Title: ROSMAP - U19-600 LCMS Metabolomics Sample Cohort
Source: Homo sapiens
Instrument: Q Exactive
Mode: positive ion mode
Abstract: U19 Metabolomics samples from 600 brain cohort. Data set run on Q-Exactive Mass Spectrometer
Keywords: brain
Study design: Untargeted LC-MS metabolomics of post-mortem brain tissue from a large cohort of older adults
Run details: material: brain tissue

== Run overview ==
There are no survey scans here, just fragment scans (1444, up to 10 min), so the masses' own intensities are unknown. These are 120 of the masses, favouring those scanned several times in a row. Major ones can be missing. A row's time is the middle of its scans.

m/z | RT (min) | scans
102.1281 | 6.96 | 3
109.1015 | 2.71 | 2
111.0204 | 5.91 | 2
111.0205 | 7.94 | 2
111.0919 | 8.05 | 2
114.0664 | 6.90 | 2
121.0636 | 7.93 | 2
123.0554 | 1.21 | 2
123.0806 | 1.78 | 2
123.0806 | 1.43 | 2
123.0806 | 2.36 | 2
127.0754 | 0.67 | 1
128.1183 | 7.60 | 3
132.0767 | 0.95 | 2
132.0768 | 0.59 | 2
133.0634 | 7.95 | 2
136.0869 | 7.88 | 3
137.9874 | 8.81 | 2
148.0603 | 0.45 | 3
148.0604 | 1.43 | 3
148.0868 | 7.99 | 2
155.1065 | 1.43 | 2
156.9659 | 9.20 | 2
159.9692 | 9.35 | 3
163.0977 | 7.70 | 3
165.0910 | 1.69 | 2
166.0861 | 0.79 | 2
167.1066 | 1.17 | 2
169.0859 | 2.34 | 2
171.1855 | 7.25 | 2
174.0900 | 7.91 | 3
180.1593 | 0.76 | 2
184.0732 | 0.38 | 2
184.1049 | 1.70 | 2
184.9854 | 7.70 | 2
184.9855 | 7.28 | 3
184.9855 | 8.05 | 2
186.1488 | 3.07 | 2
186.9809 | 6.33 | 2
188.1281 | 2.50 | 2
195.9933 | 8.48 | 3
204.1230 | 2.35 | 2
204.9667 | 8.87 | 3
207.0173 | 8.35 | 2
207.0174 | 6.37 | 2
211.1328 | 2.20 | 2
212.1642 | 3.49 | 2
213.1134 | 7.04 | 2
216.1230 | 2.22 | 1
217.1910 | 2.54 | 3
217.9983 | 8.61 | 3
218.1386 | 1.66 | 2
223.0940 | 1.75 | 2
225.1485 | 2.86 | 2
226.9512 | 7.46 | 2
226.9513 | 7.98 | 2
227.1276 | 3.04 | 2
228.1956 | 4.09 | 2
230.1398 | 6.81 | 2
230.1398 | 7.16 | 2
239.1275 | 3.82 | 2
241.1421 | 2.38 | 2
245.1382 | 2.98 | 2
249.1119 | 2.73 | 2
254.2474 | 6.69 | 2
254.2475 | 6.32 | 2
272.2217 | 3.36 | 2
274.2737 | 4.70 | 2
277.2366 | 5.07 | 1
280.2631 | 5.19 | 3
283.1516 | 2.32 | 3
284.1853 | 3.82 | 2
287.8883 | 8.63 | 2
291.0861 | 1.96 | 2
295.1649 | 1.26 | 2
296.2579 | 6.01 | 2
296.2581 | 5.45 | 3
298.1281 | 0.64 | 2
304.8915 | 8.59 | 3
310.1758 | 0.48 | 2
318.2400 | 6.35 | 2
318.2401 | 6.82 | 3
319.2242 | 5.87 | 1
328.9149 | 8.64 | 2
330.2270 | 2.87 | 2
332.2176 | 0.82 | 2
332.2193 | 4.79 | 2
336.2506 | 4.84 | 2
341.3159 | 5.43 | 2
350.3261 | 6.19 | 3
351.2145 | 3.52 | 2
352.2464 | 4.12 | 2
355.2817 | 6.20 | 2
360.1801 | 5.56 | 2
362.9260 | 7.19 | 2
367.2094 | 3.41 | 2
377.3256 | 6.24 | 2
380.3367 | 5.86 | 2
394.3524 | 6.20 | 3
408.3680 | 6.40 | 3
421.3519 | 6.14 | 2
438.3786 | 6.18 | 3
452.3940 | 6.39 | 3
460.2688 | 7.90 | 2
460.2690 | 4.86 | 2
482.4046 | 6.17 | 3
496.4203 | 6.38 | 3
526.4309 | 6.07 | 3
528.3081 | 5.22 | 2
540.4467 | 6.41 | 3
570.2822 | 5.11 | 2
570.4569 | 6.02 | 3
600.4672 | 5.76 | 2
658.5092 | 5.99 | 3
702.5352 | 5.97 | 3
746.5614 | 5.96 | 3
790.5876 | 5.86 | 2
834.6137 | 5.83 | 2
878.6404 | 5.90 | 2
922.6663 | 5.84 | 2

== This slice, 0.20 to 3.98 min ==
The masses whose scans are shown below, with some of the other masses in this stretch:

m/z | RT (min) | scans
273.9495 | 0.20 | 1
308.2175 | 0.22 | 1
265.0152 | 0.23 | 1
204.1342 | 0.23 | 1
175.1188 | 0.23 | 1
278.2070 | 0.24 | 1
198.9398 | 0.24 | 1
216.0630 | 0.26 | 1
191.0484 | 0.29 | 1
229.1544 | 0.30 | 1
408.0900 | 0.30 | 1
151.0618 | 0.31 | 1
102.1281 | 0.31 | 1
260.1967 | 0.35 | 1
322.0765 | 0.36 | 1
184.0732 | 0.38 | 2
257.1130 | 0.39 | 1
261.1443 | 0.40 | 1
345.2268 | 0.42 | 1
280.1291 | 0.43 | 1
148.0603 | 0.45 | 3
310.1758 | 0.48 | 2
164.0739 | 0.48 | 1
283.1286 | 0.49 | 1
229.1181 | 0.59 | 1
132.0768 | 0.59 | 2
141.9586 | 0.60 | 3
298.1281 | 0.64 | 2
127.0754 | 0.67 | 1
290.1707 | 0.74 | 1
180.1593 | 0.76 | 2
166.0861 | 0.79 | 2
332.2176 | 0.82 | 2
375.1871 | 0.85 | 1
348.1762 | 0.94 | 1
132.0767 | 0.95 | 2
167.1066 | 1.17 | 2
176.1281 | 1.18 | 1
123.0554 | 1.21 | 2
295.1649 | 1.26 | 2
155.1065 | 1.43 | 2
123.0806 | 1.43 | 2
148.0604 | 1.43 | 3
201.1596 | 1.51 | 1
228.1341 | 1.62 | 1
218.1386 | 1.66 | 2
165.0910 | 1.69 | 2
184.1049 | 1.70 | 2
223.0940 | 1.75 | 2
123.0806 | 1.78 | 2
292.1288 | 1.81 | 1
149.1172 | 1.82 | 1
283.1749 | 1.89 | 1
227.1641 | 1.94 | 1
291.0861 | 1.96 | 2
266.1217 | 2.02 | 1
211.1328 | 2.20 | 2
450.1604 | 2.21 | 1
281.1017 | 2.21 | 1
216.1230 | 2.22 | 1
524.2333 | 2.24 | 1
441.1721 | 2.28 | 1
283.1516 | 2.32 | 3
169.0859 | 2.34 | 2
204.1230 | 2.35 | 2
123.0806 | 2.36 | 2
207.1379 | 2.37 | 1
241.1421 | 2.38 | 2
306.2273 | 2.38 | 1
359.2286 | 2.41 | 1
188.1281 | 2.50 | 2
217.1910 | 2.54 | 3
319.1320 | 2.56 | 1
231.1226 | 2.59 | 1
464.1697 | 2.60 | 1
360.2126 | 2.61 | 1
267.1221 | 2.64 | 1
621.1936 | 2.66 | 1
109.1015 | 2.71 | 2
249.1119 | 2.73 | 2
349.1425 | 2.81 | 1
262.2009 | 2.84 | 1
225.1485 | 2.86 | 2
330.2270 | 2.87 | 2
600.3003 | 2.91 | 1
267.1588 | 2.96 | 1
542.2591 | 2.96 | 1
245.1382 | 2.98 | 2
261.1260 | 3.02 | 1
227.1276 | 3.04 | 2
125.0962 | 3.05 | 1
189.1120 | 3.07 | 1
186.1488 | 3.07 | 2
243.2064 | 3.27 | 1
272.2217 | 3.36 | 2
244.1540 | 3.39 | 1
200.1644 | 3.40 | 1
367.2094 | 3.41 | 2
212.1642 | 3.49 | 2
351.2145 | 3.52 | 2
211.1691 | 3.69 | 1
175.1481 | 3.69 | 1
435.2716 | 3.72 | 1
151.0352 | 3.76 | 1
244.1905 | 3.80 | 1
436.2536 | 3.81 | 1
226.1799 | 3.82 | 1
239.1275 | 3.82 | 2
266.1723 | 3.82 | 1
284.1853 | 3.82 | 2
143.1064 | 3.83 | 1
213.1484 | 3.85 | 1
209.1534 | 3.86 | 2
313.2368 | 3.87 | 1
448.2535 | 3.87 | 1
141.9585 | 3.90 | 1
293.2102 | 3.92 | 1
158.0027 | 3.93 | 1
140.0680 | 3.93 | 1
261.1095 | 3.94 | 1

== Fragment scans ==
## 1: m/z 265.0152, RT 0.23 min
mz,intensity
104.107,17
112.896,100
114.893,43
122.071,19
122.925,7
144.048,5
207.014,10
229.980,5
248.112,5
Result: Unknown.

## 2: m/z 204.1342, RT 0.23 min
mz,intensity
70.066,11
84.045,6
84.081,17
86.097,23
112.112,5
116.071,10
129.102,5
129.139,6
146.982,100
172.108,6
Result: Tentative composition C8H18N3O3+.

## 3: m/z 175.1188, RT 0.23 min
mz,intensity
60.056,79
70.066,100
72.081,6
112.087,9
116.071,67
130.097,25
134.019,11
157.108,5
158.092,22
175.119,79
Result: [M+H]+ of C6H14N4O2; best candidate, uncertain: Arginine, NC(N)=NCCCC(N)C(=O)O. Confidence 0.69.
Ranked candidates for C6H14N4O2 [M+H]+: Arginine, NC(N)=NCCCC(N)C(=O)O (0.69); something else (0.31)
Peak formulas, by exact mass: 70.066 C4H8N+; 72.081 C4H10N+; 112.087 C5H10N3+ (CH5NO2 lost); 116.071 C5H10NO2+ (CH5N3 lost); 130.097 C5H12N3O+ (CH3NO lost); 157.108 C6H13N4O+ (H2O lost); 158.092 C6H12N3O2+ (NH3 lost); 175.119 C6H15N4O2+ (precursor)

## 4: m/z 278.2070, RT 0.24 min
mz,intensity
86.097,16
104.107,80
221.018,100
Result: Tentative composition C12H28N3O4+. Another ion of the same compound would help confirm this. Some main peaks are unassigned, so the spectrum may be mixed.

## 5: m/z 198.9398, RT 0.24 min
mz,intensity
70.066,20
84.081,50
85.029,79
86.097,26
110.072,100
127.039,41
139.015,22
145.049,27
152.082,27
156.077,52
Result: No confident match or formula.

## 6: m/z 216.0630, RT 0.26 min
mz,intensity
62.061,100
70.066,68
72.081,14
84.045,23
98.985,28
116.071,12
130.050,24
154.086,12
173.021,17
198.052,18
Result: Likely glycerol-3-phosphoethanolamine, NCCOP(=O)(O)OCC(O)CO (C5H14NO6P, [M+H]+). Confidence 0.86.
Ranked candidates for C5H14NO6P [M+H]+: glycerol-3-phosphoethanolamine, NCCOP(=O)(O)OCC(O)CO (0.86); something else (0.14)
Peak formulas, by exact mass: 62.061 C2H8NO+; 70.066 C4H8N+; 72.081 C4H10N+; 84.045 C4H6NO+; 98.985 H4O4P+; 116.071 C5H10NO2+; 130.050 C5H8NO3+; 173.021 C3H10O6P+ (C2H5N lost); 198.052 C5H13NO5P+ (H2O lost)

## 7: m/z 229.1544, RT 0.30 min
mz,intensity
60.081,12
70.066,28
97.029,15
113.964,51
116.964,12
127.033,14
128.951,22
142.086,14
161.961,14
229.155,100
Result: Tentative composition C11H21N2O3+. This scan alone may not settle the call.

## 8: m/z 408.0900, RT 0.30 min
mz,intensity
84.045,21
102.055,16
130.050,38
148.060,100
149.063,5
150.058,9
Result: Low-mass fragments fit 148.060 C5H10NO4+, 130.050 C5H8NO3+, 102.055 C4H8NO2+, 84.045 C4H6NO+. Candidate ion formulas, none certain: C22H18NO5S+ 0.46.

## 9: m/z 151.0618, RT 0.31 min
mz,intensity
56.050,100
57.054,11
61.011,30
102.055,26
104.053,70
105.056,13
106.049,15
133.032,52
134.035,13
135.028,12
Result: Tentative composition C6H7N4O+. Some main peaks are unassigned, so the spectrum may be mixed.

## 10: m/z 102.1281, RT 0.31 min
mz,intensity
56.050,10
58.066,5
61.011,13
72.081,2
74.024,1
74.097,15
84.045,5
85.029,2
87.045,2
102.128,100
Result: [M+H]+ of C6H15N; best candidate, uncertain: Triethylamine, CCN(CC)CC.

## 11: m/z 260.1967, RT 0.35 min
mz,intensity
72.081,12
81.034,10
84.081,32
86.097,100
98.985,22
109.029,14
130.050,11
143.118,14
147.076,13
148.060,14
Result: C12H26N3O3+; most likely C12H25N3O3 as [M+H]+. No structure assigned. Confidence 0.81.
Peak formulas, by exact mass: 72.081 C4H10N+; 81.034 C5H5O+; 84.081 C5H10N+; 86.097 C5H12N+; 109.029 C6H5O2+; 130.050 C5H8NO3+; 143.118 C7H15N2O+; 147.076 C5H11N2O3+

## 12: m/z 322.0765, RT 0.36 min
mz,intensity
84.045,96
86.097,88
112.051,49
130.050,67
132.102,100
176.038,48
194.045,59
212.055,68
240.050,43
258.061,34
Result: C11H16NO10+; most likely C11H15NO10 as [M+H]+. No structure assigned. Confidence 1.00.
Ranked candidates for C11H15NO10 [M+H]+: O=C(O)CCC(NC(=O)CC(O)(CC(=O)O)C(=O)O)C(=O)O (0.41); O=C(O)CCC(NC(=O)C(O)(CC(=O)O)CC(=O)O)C(=O)O (0.08); something else (0.51)
Peak formulas, by exact mass: 84.045 C4H6NO+; 86.097 C5H12N+; 130.050 C5H8NO3+; 194.045 C9H8NO4+; 212.055 C9H10NO5+; 240.050 C10H10NO6+; 258.061 C10H12NO7+ (CH2O2 + H2O lost)

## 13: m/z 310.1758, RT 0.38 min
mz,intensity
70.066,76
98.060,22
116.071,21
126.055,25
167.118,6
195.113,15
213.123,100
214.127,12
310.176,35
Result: Likely Pro-Pro-Pro, O=C(O)C1CCCN1C(=O)C1CCCN1C(=O)C1CCCN1 or a close isomer (C15H23N3O4, [M+H]+). Confidence 0.78.
Peak formulas, by exact mass: 70.066 C4H8N+; 98.060 C5H8NO+; 116.071 C5H10NO2+; 126.055 C6H8NO2+; 167.118 C9H15N2O+; 195.113 C10H15N2O2+; 213.123 C10H17N2O3+ (C5H7NO lost); 310.176 C15H24N3O4+ (precursor)

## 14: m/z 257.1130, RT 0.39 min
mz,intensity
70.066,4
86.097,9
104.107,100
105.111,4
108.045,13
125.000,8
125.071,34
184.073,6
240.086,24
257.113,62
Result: [M+H]+ of C11H16N2O5; best candidate, uncertain: 1-(beta-Ribofuranosyl)-1,4-dihydronicotinamide, NC(=O)C1=CN(C2OC(CO)C(O)C2O)C=CC1. Confidence 0.62.
Ranked candidates for C11H16N2O5 [M+H]+: 1-(beta-Ribofuranosyl)-1,4-dihydronicotinamide, NC(=O)C1=CN(C2OC(CO)C(O)C2O)C=CC1 (0.62); something else (0.38)
Peak formulas, by exact mass: 70.066 C4H8N+; 86.097 C5H12N+; 104.107 C5H14NO+; 108.045 C6H6NO+; 125.071 C6H9N2O+; 240.086 C11H14NO5+ (NH3 lost); 257.113 C11H17N2O5+ (precursor)

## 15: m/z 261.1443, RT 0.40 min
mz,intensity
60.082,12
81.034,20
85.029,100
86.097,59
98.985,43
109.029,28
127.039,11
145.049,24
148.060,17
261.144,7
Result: C11H21N2O5+; most likely C11H20N2O5 as [M+H]+. No structure assigned. Confidence 0.71. Class: Carboxylic acids and derivatives.
Peak formulas, by exact mass: 60.082 C3H10N+; 81.034 C5H5O+; 85.029 C4H5O2+; 86.097 C5H12N+; 109.029 C6H5O2+; 127.039 C6H7O3+; 145.049 C6H9O4+; 148.060 C5H10NO4+; 261.144 C11H21N2O5+ (precursor)

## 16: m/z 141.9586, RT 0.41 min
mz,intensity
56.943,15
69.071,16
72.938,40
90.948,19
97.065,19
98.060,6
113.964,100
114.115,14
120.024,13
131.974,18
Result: Reads as inorganic or metal-containing ion. Confidence 0.80.

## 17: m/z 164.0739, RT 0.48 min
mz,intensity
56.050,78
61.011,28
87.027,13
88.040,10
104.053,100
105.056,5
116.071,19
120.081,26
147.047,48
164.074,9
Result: [M+H]+, C6H13NO2S, COC(=O)C(N)CCSC, Methionine methyl ester [level 2].
Peak formulas, by exact mass: 56.050 C3H6N+; 61.011 C2H5S+; 87.027 C4H7S+ (C2H7NO2 lost); 88.040 C3H6NO2+ (C3H8S lost); 104.053 C4H10NS+ (C2H4O2 lost); 116.071 C5H10NO2+ (CH4S lost); 147.047 C6H11O2S+ (NH3 lost); 164.074 C6H14NO2S+ (precursor)

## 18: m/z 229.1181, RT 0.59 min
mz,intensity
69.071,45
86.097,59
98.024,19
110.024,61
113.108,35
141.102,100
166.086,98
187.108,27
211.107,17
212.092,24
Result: Composition C10H17N2O4+; not identified further. Confidence 1.00.
Peak formulas, by exact mass: 69.071 C5H9+; 86.097 C5H12N+; 98.024 C4H4NO2+; 110.024 C5H4NO2+; 113.108 C6H13N2+; 141.102 C7H13N2O+ (C3H4O3 lost); 166.086 C9H12NO2+ (CH5NO2 lost); 187.108 C8H15N2O3+ (C2H2O lost); 211.107 C10H15N2O3+ (H2O lost); 212.092 C10H14NO4+ (NH3 lost)

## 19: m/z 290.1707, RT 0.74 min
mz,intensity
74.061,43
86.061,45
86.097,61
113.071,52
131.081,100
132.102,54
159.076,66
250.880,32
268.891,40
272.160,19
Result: C12H24N3O5+; most likely C12H23N3O5 as [M+H]+. No structure assigned. Confidence 0.96. Class: Carboxylic acids and derivatives.
Ranked candidates for C12H23N3O5 [M+H]+: Gly-Thr-Leu, CC(C)CC(NC(=O)C(NC(=O)CN)C(C)O)C(=O)O (0.12); Ser-Ala-Leu, CC(C)CC(NC(=O)C(C)NC(=O)C(N)CO)C(=O)O (0.03); something else (0.85)
Peak formulas, by exact mass: 74.061 C3H8NO+; 86.061 C4H8NO+; 86.097 C5H12N+; 113.071 C5H9N2O+; 131.081 C5H11N2O2+; 132.102 C6H14NO2+; 159.076 C6H11N2O3+; 272.160 C12H22N3O4+ (H2O lost)

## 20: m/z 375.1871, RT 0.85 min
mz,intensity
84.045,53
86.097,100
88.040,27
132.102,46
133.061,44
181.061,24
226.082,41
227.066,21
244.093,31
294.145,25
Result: C15H27N4O7+; most likely C15H26N4O7 as [M+H]+. No structure assigned. Confidence 0.80.
Ranked candidates for C15H26N4O7 [M+H]+: Gln-Asp-Leu, CC(C)CC(NC(=O)C(CC(=O)O)NC(=O)C(N)CCC(N)=O)C(=O)O (0.19); Asp-Gln-Ile, CCC(C)C(NC(=O)C(CCC(N)=O)NC(=O)C(N)CC(=O)O)C(=O)O (0.11); Glu-Asn-Ile, CCC(C)C(NC(=O)C(CC(N)=O)NC(=O)C(N)CCC(=O)O)C(=O)O (0.10); Gln-Asp-Ile, CCC(C)C(NC(=O)C(CC(=O)O)NC(=O)C(N)CCC(N)=O)C(=O)O (0.10); Asp-Gln-Leu, CC(C)CC(NC(=O)C(CCC(N)=O)NC(=O)C(N)CC(=O)O)C(=O)O (0.07); something else (0.43)
Peak formulas, by exact mass: 84.045 C4H6NO+; 86.097 C5H12N+; 88.040 C3H6NO2+; 132.102 C6H14NO2+; 133.061 C4H9N2O3+; 181.061 C8H9N2O3+; 226.082 C9H12N3O4+; 227.066 C9H11N2O5+; 244.093 C9H14N3O5+; 294.145 C14H20N3O4+

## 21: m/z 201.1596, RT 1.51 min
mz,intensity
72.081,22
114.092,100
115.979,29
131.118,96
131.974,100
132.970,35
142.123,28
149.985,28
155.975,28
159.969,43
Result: C10H21N2O2+; most likely C10H20N2O2 as [M+H]+. No structure assigned. Some main peaks are unassigned, so the spectrum may be mixed.

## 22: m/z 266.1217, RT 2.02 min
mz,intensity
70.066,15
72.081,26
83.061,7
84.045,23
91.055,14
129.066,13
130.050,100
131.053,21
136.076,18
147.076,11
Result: Likely Phenylacetylglutamine, NC(=O)CCC(NC(=O)Cc1ccccc1)C(=O)O (C13H16N2O4, [M+H]+). What was isolated is the M+1 isotope of that ion. Confidence 0.84.

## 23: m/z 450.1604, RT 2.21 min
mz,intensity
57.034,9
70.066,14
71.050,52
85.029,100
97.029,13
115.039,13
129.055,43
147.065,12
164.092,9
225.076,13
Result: C18H28NO12+; most likely C18H24O12 as [M+NH4]+. No structure assigned. Confidence 0.98.
Peak formulas, by exact mass: 57.034 C3H5O+; 71.050 C4H7O+; 85.029 C4H5O2+; 97.029 C5H5O2+; 115.039 C5H7O3+; 129.055 C6H9O3+; 147.065 C6H11O4+; 164.092 C6H14NO4+; 225.076 C11H13O5+

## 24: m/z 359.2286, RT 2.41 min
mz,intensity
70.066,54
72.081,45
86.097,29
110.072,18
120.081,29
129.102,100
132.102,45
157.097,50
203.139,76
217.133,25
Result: C16H31N4O5+; most likely C16H30N4O5 as [M+H]+. No structure assigned. Confidence 0.96.
Ranked candidates for C16H30N4O5 [M+H]+: CCC(C)C(NC(=O)C(C)NC(=O)C(NC(=O)CN)C(C)C)C(=O)O (in silico) (0.13); something else (0.87)
Peak formulas, by exact mass: 70.066 C4H8N+; 72.081 C4H10N+; 86.097 C5H12N+; 110.072 C5H8N3+; 120.081 C8H10N+; 129.102 C6H13N2O+; 132.102 C6H14NO2+; 157.097 C7H13N2O2+; 203.139 C9H19N2O3+; 217.133 C13H17N2O+

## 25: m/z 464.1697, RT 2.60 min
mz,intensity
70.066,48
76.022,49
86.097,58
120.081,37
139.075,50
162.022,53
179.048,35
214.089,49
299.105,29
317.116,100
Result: C18H30N3O9S+; most likely C18H29N3O9S as [M+H]+. No structure assigned. Confidence 0.92.
Peak formulas, by exact mass: 70.066 C4H8N+; 76.022 C2H6NS+; 86.097 C5H12N+; 120.081 C8H10N+; 139.075 C8H11O2+; 162.022 C5H8NO3S+; 179.048 C5H11N2O3S+; 214.089 C10H16NO2S+; 317.116 C13H21N2O5S+

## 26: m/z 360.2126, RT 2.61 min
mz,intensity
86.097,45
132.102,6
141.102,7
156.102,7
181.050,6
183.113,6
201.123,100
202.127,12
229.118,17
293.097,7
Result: C16H30N3O6+; most likely C16H29N3O6 as [M+H]+. No structure assigned. Confidence 0.94. Class: Polypeptides.
Peak formulas, by exact mass: 86.097 C5H12N+; 132.102 C6H14NO2+; 141.102 C7H13N2O+; 156.102 C8H14NO2+; 181.050 C9H9O4+; 183.113 C9H15N2O2+; 201.123 C9H17N2O3+; 229.118 C10H17N2O4+

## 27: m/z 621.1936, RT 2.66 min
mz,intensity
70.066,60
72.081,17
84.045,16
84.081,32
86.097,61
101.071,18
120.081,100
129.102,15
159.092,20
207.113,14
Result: Low-mass fragments fit 159.092 C10H11N2+, 129.102 C6H13N2O+, 120.081 C8H10N+, 101.071 C4H9N2O+, 86.097 C5H12N+, 84.081 C5H10N+.

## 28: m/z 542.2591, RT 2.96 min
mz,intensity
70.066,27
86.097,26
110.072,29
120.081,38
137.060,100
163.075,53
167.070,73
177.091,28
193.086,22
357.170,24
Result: Composition C26H40NO11+; not identified further. Confidence 0.97.
Peak formulas, by exact mass: 137.060 C8H9O2+; 163.075 C10H11O2+; 167.070 C9H11O3+; 177.091 C11H13O2+; 193.086 C11H13O3+

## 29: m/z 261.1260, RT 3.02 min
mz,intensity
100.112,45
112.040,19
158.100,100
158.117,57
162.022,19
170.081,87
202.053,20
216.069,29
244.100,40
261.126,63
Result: C11H21N2O3S+; most likely C11H20N2O3S as [M+H]+. No structure assigned. Confidence 0.82.
Ranked candidates for C11H20N2O3S [M+H]+: 2-[(2-pentyl-1,3-thiazolidine-4-carbonyl)amino]acetic acid, CCCCCC1NC(C(=O)NCC(=O)O)CS1 (0.48); something else (0.52)
Peak formulas, by exact mass: 100.112 C6H14N+; 112.040 C5H6NO2+; 158.100 C8H16NS+; 158.117 C8H16NO2+; 162.022 C5H8NO3S+ (C6H13N lost); 170.081 C8H12NO3+ (C3H9NS lost); 202.053 C8H12NO3S+ (C3H9N lost); 216.069 C9H14NO3S+ (C2H7N lost); 244.100 C11H18NO3S+ (NH3 lost); 261.126 C11H21N2O3S+ (precursor)

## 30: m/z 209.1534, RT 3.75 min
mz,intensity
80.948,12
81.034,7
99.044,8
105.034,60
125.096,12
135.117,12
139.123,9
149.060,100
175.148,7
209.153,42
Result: Tentative composition C13H21O2+.

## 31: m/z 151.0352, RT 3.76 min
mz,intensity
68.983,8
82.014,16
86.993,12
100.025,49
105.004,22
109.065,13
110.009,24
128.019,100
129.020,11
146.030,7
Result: Likely magnesium adduct ion: MgC5H7N2O2+. Confidence 0.79.

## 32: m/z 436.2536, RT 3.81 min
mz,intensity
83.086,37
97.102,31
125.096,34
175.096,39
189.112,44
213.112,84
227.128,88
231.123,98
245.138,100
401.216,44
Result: Tentative composition C20H38NO9+.
Peak formulas, by exact mass: 83.086 C6H11+; 97.102 C7H13+; 125.096 C8H13O+; 175.096 C8H15O4+; 189.112 C9H17O4+; 213.112 C11H17O4+; 227.128 C12H19O4+; 231.123 C11H19O5+; 245.138 C12H21O5+

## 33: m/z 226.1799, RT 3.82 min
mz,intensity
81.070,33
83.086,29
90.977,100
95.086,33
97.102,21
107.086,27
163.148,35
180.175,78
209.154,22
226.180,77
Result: Tentative composition C13H24NO2+. Confidence 0.88.
Peak formulas, by exact mass: 81.070 C6H9+; 83.086 C6H11+; 95.086 C7H11+; 97.102 C7H13+; 107.086 C8H11+; 163.148 C12H19+ (CH5NO2 lost); 180.175 C12H22N+ (CH2O2 lost); 209.154 C13H21O2+ (NH3 lost); 226.180 C13H24NO2+ (precursor)

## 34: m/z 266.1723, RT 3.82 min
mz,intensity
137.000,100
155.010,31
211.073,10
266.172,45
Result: Composition C13H25NNaO3+; not identified further. Another ion of the same compound would help confirm this.

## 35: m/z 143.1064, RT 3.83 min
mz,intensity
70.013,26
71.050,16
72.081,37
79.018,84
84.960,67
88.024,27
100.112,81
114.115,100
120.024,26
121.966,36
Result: C8H15O2+; most likely C8H14O2 as [M+H]+. No structure assigned. Some main peaks are unassigned, so the spectrum may be mixed.

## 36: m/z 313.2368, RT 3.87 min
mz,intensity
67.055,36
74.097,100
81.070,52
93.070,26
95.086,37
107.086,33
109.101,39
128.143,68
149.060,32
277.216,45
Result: C18H33O4+; most likely C18H32O4 as [M+H]+. No structure assigned. Confidence 0.80.
Peak formulas, by exact mass: 67.055 C5H7+; 81.070 C6H9+; 93.070 C7H9+; 95.086 C7H11+; 107.086 C8H11+; 109.101 C8H13+; 149.060 C9H9O2+; 277.216 C18H29O2+ (2 H2O lost)

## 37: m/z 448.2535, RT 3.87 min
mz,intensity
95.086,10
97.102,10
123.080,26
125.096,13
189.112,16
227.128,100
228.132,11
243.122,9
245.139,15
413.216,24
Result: Tentative composition C21H38NO9+.
Peak formulas, by exact mass: 95.086 C7H11+; 97.102 C7H13+; 123.080 C8H11O+; 125.096 C8H13O+; 189.112 C9H17O4+; 227.128 C12H19O4+; 245.139 C12H21O5+

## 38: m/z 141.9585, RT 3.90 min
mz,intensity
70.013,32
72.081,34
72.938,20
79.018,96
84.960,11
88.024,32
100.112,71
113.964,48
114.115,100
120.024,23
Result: Likely iron adduct ion: FeC3H4NO2+. This scan alone may not settle the call. Confidence 0.95.

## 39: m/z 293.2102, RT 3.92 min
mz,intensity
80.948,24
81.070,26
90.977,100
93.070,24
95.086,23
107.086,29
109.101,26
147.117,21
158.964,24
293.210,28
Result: Composition C18H29O3+; not identified further. Confidence 1.00.
Peak formulas, by exact mass: 81.070 C6H9+; 93.070 C7H9+; 95.086 C7H11+; 107.086 C8H11+; 109.101 C8H13+; 147.117 C11H15+; 293.210 C18H29O3+ (precursor)

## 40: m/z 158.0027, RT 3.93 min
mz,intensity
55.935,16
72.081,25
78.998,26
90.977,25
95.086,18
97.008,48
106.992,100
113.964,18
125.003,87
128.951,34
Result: Unassigned.

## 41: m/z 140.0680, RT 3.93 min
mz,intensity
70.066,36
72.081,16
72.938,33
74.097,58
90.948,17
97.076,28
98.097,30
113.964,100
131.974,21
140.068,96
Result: Tentative composition C5H11NNaO2+. The call may need more than this one scan. Some main peaks are unassigned, so the spectrum may be mixed.

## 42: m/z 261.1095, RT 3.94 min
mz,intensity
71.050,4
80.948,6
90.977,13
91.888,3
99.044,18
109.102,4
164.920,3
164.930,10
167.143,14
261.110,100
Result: Composition C13H18NaO4+; not identified further. Another ion of the same compound would help confirm this.

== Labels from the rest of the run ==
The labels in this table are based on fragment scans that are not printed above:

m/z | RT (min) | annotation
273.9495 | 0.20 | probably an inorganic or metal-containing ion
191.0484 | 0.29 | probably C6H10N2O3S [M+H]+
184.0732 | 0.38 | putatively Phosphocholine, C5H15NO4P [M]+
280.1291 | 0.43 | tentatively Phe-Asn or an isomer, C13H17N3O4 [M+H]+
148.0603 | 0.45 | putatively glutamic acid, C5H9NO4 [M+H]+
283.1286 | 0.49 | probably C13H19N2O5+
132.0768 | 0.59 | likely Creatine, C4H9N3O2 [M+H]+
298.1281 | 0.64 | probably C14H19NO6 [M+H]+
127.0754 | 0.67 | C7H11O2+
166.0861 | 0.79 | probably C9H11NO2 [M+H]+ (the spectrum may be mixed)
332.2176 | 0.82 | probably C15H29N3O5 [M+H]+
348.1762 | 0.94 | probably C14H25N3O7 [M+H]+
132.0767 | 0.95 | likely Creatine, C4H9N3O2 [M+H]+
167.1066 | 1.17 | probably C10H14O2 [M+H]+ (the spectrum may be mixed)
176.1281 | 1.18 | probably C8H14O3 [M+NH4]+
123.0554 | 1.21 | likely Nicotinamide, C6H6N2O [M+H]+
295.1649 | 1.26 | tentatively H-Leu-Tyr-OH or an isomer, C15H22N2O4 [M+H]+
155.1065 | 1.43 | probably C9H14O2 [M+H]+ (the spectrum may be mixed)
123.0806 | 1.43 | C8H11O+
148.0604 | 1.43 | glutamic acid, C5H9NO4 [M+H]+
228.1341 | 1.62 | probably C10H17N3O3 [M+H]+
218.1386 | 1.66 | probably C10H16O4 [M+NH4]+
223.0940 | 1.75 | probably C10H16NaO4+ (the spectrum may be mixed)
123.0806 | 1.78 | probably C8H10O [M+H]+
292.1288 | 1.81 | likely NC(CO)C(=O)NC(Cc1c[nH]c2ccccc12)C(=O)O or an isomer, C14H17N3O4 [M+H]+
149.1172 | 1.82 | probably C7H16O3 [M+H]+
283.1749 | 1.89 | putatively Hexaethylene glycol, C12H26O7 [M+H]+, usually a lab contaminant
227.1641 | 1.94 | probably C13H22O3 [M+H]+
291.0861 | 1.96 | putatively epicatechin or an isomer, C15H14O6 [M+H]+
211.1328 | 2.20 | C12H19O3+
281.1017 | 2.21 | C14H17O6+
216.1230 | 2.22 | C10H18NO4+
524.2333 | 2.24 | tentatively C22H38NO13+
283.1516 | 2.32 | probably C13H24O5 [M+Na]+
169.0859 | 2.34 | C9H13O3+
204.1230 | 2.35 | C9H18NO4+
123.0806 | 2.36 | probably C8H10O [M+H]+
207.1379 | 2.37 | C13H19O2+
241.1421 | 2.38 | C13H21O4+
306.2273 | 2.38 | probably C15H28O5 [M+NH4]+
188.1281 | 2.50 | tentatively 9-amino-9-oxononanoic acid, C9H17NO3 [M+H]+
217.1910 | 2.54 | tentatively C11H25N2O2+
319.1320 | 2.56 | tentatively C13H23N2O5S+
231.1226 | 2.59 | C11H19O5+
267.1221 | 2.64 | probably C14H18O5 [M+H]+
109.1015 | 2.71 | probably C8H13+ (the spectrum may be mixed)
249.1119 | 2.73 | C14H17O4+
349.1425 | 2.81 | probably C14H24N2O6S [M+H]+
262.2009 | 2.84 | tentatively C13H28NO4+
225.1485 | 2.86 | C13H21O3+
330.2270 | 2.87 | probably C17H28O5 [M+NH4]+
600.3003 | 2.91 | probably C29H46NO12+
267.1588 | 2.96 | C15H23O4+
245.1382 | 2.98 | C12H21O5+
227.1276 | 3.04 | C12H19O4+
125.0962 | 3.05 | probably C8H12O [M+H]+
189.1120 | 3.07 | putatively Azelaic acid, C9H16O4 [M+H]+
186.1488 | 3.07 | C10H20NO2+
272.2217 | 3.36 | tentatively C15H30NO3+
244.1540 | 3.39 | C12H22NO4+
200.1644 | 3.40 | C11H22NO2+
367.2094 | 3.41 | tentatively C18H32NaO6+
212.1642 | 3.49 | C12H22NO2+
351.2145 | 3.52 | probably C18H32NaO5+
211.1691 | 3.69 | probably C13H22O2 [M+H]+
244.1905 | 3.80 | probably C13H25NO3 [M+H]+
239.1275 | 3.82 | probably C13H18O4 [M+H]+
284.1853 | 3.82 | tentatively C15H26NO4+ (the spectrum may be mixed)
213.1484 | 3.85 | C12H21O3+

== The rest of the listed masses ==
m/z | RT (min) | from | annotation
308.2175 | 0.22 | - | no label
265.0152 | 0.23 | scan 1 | no label
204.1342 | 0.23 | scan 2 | tentatively C8H18N3O3+
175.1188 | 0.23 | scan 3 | tentatively Arginine, C6H14N4O2 [M+H]+
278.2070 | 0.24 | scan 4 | tentatively C12H28N3O4+ (the spectrum may be mixed)
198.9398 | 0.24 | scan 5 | no label
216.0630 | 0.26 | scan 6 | likely glycerol-3-phosphoethanolamine, C5H14NO6P [M+H]+
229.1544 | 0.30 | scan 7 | tentatively C11H21N2O3+
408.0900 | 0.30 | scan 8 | no label
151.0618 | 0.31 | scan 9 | tentatively C6H7N4O+ (the spectrum may be mixed)
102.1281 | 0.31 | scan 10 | tentatively Triethylamine, C6H15N [M+H]+, usually a lab contaminant
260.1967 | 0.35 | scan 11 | probably C12H25N3O3 [M+H]+
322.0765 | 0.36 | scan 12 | probably C11H15NO10 [M+H]+
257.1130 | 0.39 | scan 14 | tentatively 1-(beta-Ribofuranosyl)-1,4-dihydronicotinamide, C11H16N2O5 [M+H]+
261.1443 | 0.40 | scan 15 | probably C11H20N2O5 [M+H]+
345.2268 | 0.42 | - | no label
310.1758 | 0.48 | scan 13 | likely Pro-Pro-Pro or an isomer, C15H23N3O4 [M+H]+
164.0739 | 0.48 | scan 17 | putatively Methionine methyl ester, C6H13NO2S [M+H]+
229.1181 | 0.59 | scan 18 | C10H17N2O4+
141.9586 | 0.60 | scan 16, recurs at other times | probably an inorganic or metal-containing ion (perhaps background, or a peak's tail)
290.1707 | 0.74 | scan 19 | probably C12H23N3O5 [M+H]+
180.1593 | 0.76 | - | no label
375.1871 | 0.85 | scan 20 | probably C15H26N4O7 [M+H]+
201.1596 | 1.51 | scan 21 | probably C10H20N2O2 [M+H]+ (the spectrum may be mixed)
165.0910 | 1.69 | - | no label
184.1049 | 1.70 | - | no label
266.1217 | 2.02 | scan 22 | perhaps an isotope peak of C13H17N2O4+
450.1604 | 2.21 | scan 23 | probably C18H24O12 [M+NH4]+
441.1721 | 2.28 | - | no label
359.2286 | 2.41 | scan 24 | probably C16H30N4O5 [M+H]+
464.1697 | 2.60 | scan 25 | probably C18H29N3O9S [M+H]+
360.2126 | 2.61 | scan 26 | probably C16H29N3O6 [M+H]+
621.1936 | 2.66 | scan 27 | no label
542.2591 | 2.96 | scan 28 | C26H40NO11+
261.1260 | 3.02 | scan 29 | probably C11H20N2O3S [M+H]+
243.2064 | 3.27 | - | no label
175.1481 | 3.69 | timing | probably [M+H-2H2O]+ of the molecule that gives 211.1691 (C13H22O2)
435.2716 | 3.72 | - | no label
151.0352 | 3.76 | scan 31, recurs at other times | probably a magnesium adduct ion (perhaps background, or a peak's tail)
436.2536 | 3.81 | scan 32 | tentatively C20H38NO9+
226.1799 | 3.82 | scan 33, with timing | probably [M+H-H2O]+ of the molecule that gives 244.1905 (C13H25NO3)
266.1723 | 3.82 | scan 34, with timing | probably [M+Na]+ of the molecule that gives 244.1905 (C13H25NO3)
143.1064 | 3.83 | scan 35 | probably C8H14O2 [M+H]+ (the spectrum may be mixed)
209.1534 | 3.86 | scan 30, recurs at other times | tentatively C13H21O2+ (perhaps background, or a peak's tail)
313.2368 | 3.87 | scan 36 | probably C18H32O4 [M+H]+
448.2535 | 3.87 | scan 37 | tentatively C21H38NO9+
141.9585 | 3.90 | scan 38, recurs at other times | probably an iron adduct ion (perhaps background, or a peak's tail)
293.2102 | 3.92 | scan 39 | C18H29O3+
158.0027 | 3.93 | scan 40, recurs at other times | no label (perhaps background, or a peak's tail)
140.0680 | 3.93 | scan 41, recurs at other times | tentatively C5H11NNaO2+ (the spectrum may be mixed) (perhaps background, or a peak's tail)
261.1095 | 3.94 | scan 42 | probably C13H18NaO4+

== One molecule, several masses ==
- At 3.69 min, 2 masses probably come from one molecule, C13H22O2: 211.1691 [M+H]+ and 175.1481 [M+H-2H2O]+.
- At 3.80 min, 3 masses probably come from one molecule, C13H25NO3: 244.1905 [M+H]+, 266.1723 [M+Na]+ and 226.1799 [M+H-H2O]+.